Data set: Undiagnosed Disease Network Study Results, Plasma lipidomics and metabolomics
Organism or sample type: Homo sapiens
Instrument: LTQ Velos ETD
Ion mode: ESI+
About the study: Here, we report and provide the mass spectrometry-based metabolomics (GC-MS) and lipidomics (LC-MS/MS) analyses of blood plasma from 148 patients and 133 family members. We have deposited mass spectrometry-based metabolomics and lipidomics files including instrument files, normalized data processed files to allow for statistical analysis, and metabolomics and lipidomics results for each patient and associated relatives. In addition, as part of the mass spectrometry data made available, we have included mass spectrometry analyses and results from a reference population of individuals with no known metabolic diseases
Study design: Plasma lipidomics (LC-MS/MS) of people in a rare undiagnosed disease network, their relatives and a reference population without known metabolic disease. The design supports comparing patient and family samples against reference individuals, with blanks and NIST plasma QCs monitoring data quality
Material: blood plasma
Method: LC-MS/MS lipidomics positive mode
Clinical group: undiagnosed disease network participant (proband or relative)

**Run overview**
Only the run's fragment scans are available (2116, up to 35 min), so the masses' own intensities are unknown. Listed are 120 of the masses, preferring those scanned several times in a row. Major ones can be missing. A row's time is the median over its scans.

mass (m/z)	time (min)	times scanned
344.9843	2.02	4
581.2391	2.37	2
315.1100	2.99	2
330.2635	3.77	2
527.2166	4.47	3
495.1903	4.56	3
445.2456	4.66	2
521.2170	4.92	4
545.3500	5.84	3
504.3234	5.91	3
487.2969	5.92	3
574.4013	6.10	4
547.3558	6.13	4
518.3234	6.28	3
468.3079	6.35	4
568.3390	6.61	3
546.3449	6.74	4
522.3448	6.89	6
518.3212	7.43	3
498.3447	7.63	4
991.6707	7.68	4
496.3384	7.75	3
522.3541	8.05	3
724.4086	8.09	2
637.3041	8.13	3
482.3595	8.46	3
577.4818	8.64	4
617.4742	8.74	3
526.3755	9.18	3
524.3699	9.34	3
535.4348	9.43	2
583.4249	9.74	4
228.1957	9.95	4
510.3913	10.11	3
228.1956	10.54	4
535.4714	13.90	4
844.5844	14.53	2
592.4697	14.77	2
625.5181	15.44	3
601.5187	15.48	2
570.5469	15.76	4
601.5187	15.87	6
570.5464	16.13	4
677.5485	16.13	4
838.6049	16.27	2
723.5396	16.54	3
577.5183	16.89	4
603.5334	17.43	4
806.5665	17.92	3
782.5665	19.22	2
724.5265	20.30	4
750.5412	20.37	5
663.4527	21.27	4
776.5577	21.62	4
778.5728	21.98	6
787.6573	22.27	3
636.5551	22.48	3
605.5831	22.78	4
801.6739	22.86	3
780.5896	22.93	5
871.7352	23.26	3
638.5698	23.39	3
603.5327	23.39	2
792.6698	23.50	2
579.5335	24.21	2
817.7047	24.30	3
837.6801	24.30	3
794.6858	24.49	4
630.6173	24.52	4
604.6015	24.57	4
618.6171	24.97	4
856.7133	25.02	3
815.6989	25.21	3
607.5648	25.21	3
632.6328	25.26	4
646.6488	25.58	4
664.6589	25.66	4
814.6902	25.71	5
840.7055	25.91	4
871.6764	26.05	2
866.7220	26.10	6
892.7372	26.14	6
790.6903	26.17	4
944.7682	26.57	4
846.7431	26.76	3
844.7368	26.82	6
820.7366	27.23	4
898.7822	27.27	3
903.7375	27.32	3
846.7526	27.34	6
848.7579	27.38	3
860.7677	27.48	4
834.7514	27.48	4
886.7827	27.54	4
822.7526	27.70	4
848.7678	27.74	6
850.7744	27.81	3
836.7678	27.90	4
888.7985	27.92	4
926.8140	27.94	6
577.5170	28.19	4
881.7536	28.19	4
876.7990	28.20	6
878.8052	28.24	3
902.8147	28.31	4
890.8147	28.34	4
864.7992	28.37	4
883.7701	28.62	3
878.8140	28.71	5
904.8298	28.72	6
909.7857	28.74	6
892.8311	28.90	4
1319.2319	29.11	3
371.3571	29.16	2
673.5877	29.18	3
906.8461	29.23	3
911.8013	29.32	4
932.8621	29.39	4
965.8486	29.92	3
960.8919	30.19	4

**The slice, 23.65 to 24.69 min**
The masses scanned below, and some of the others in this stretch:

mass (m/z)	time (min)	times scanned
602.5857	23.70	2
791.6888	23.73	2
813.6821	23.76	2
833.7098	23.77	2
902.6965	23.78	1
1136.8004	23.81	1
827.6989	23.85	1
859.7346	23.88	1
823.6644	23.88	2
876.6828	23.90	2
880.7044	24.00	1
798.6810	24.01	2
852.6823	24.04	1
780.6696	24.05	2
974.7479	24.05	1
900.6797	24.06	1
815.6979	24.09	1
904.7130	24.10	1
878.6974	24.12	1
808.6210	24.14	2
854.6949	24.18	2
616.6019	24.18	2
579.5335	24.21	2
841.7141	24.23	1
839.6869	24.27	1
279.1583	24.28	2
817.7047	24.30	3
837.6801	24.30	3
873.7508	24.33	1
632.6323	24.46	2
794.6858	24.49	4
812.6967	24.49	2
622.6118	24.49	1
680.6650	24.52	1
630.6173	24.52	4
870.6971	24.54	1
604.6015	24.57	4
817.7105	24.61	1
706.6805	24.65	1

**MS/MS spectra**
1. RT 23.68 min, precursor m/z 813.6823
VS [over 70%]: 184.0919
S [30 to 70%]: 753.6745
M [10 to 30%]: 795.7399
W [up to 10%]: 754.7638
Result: Best ion formula, uncertain: C47H94N2O6P+. This scan alone may not settle the call. Some main peaks are unassigned, so the spectrum may be mixed.

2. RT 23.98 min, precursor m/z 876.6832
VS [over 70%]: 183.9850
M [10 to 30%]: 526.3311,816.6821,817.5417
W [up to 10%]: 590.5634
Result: Best ion formula, uncertain: C52H95NO7P+. This scan alone may not settle the call. Some main peaks are unassigned, so the spectrum may be mixed.

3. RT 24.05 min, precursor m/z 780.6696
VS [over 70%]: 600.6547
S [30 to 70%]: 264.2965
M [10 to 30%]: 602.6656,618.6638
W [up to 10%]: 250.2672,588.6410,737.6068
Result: Tentatively the lipid HexCer 41:1;O2 (C47H91NO8, [M+H-H2O]+). This scan alone may not settle the call.

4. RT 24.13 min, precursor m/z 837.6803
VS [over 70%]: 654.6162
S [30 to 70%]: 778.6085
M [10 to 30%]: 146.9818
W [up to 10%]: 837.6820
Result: Likely the lipid SM 42:1;O2 (C47H95N2O6P, [M+Na]+).
Peak formulas, by exact mass:
  837.6820: C47H95N2NaO6P+ precursor
  778.6085: C44H86NNaO6P+ (C3H9N lost)
  146.9818: C2H5NaO4P+

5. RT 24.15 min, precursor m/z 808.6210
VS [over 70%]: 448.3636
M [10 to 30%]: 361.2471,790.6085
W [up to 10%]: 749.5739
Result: Composition C47H87NO7P+; not identified further. This scan alone may not settle the call.

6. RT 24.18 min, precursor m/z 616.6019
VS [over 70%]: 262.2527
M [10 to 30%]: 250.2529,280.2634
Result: Composition C41H78NO2+; not identified further. Class: Fatty Acyls.
Peak formulas, by exact mass:
  280.2634: C18H34NO+
  262.2527: C18H32N+
  250.2529: C17H32N+

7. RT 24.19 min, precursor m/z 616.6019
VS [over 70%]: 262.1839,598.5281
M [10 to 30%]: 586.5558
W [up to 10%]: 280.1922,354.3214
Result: Composition C41H78NO2+; not identified further. This scan alone may not settle the call. Some main peaks are unassigned, so the spectrum may be mixed.

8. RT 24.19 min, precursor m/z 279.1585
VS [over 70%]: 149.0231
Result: C16H23O4+; most likely C16H22O4 as [M+H]+. No structure assigned.
Chance of each structure for C16H22O4 [M+H]+:
  Diisobutyl phthalate, CC(C)COC(=O)c1ccccc1C(=O)OCC(C)C, p=0.29
  Dibutyl phthalate, CCCCOC(=O)c1ccccc1C(=O)OCCCC, p=0.07
  Octyl hydrogen phthalate, CCCCCCCCOC(=O)c1ccccc1C(=O)O, p=0.06
  MEHP, CCCCC(CC)COC(=O)c1ccccc1C(=O)O, p=0.05
  other, p=0.53
Peak formulas, by exact mass:
  149.0231: C8H5O3+

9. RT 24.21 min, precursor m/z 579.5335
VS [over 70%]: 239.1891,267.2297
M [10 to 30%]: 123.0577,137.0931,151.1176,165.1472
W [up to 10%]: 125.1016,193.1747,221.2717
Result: Composition C37H71O4+; not identified further. This scan alone may not settle the call.

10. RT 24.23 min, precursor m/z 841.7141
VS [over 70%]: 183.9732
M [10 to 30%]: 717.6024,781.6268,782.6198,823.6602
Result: Best ion formula, uncertain: C49H98N2O6P+. This scan alone may not settle the call. Some main peaks are unassigned, so the spectrum may be mixed.

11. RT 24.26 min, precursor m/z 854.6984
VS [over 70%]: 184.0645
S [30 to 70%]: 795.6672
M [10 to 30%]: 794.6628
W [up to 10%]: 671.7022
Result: Best ion formula, uncertain: C50H97NO7P+. This scan alone may not settle the call.

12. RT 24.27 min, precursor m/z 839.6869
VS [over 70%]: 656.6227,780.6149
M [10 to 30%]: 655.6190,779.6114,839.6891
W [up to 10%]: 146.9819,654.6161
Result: Best ion formula, uncertain: C47H95N2NaO6P+. The selected precursor is its M+2 isotope peak.

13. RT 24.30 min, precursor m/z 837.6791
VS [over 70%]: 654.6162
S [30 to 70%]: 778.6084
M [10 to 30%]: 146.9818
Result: Likely the lipid SM 42:1;O2 (C47H95N2O6P, [M+Na]+).
Peak formulas, by exact mass:
  778.6084: C44H86NNaO6P+ (C3H9N lost)
  146.9818: C2H5NaO4P+

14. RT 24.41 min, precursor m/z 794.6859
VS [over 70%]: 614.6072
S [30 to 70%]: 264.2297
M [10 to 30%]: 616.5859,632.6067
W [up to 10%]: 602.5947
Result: C48H92NO7+; most likely C48H93NO8 as [M+H-H2O]+. No structure assigned. Class: Sphingolipids. This scan alone may not settle the call.
Peak formulas, by exact mass:
  616.5859: C37H78NO5+
  614.6072: C38H80NO4+

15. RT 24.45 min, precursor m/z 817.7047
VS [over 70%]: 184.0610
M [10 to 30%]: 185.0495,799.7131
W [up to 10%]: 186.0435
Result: Best ion formula, uncertain: C47H96N2O6P+. The selected precursor is its M+2 isotope peak.

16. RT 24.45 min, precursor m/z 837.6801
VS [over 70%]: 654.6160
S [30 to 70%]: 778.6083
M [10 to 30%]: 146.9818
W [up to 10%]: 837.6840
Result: Likely the lipid SM 42:1;O2 (C47H95N2O6P, [M+Na]+).
Peak formulas, by exact mass:
  837.6840: C47H95N2NaO6P+ precursor
  778.6083: C44H86NNaO6P+ (C3H9N lost)
  146.9818: C2H5NaO4P+

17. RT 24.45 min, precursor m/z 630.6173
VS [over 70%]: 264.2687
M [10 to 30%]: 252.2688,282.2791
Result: Tentatively the lipid Cer 42:2;O2 (C42H81NO3, [M+H-H2O]+).
Peak formulas, by exact mass:
  282.2791: C18H36NO+
  264.2687: C18H34N+
  252.2688: C17H34N+

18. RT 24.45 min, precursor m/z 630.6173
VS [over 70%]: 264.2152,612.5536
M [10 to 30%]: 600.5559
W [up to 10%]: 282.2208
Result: Best ion formula, uncertain: C42H80NO2+. This scan alone may not settle the call. Some main peaks are unassigned, so the spectrum may be mixed.

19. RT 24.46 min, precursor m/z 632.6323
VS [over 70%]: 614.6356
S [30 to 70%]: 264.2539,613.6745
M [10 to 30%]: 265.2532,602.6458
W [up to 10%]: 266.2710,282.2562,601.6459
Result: Composition C42H82NO2+; not identified further. This scan alone may not settle the call. Some main peaks are unassigned, so the spectrum may be mixed.

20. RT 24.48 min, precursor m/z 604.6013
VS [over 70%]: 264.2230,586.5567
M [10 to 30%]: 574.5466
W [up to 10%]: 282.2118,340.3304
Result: Best ion formula, uncertain: C40H78NO2+. This scan alone may not settle the call. Some main peaks are unassigned, so the spectrum may be mixed.

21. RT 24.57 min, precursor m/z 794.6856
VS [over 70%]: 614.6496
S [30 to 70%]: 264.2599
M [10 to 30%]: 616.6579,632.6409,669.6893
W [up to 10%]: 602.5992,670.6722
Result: Best ion formula, uncertain: C48H92NO7+.

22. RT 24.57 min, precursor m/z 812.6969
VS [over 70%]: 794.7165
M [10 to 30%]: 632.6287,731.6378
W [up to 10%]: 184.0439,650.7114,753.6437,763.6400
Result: Best ion formula, uncertain: C48H94NO8+. This scan alone may not settle the call. Some main peaks are unassigned, so the spectrum may be mixed.

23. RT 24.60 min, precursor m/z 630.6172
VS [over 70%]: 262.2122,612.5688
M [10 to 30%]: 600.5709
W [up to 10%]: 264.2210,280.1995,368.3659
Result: Reads as inorganic or metal-containing ion.

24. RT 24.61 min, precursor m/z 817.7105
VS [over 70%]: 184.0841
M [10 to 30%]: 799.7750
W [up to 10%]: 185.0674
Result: Likely the lipid SM 42:0;O2 (C47H97N2O6P, [M+H]+). This scan alone may not settle the call.
Peak formulas, by exact mass:
  184.0841: C8H12N2O3+•

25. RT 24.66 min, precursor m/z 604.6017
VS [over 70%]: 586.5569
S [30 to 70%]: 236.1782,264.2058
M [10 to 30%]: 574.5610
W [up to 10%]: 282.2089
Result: Composition C40H78NO2+; not identified further. This scan alone may not settle the call. Some main peaks are unassigned, so the spectrum may be mixed.

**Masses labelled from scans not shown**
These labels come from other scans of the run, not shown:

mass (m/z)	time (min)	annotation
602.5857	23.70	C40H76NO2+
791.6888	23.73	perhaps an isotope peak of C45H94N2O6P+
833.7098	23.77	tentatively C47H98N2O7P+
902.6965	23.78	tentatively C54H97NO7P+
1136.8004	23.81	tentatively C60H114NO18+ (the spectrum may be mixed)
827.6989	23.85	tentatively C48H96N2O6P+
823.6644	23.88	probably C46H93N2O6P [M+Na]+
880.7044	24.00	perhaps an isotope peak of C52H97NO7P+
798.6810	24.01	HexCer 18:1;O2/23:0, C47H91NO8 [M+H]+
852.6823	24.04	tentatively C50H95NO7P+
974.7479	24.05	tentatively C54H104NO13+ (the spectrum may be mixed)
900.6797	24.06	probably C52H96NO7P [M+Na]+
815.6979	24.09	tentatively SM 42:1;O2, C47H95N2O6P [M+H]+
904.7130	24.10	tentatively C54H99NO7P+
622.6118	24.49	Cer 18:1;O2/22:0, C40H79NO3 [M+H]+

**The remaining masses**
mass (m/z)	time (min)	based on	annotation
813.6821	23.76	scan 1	tentatively C47H94N2O6P+ (the spectrum may be mixed)
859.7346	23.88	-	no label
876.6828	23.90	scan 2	tentatively C52H95NO7P+ (the spectrum may be mixed)
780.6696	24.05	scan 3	tentatively HexCer 41:1;O2, C47H91NO8 [M+H-H2O]+
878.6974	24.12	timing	probably [M+H]+ of the molecule that gives 900.6797 (C52H96NO7P)
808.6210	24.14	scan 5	probably C47H87NO7P+
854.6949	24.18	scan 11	tentatively C50H97NO7P+
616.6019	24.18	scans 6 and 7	C41H78NO2+
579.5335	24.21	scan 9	probably C37H71O4+
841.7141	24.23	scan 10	tentatively C49H98N2O6P+ (the spectrum may be mixed)
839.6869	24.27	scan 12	perhaps an isotope peak of C47H95N2NaO6P+
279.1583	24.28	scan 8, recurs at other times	probably C16H22O4 [M+H]+ (perhaps background, or a peak's tail)
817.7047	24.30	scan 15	perhaps an isotope peak of C47H96N2O6P+
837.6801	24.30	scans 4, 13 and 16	likely SM 42:1;O2, C47H95N2O6P [M+Na]+
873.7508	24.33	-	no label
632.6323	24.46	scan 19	probably C42H82NO2+ (the spectrum may be mixed)
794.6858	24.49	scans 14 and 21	probably C48H93NO8 [M+H-H2O]+
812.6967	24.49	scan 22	tentatively C48H94NO8+ (the spectrum may be mixed)
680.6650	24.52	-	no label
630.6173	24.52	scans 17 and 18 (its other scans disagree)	tentatively Cer 42:2;O2, C42H81NO3 [M+H-H2O]+
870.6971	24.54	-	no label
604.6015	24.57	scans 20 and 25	tentatively C40H78NO2+ (the spectrum may be mixed)
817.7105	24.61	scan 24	likely SM 42:0;O2, C47H97N2O6P [M+H]+
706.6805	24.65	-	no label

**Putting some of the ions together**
- At 24.06 min, 2 masses probably come from one molecule, C52H96NO7P: 900.6797 [M+Na]+ and 878.6974 [M+H]+.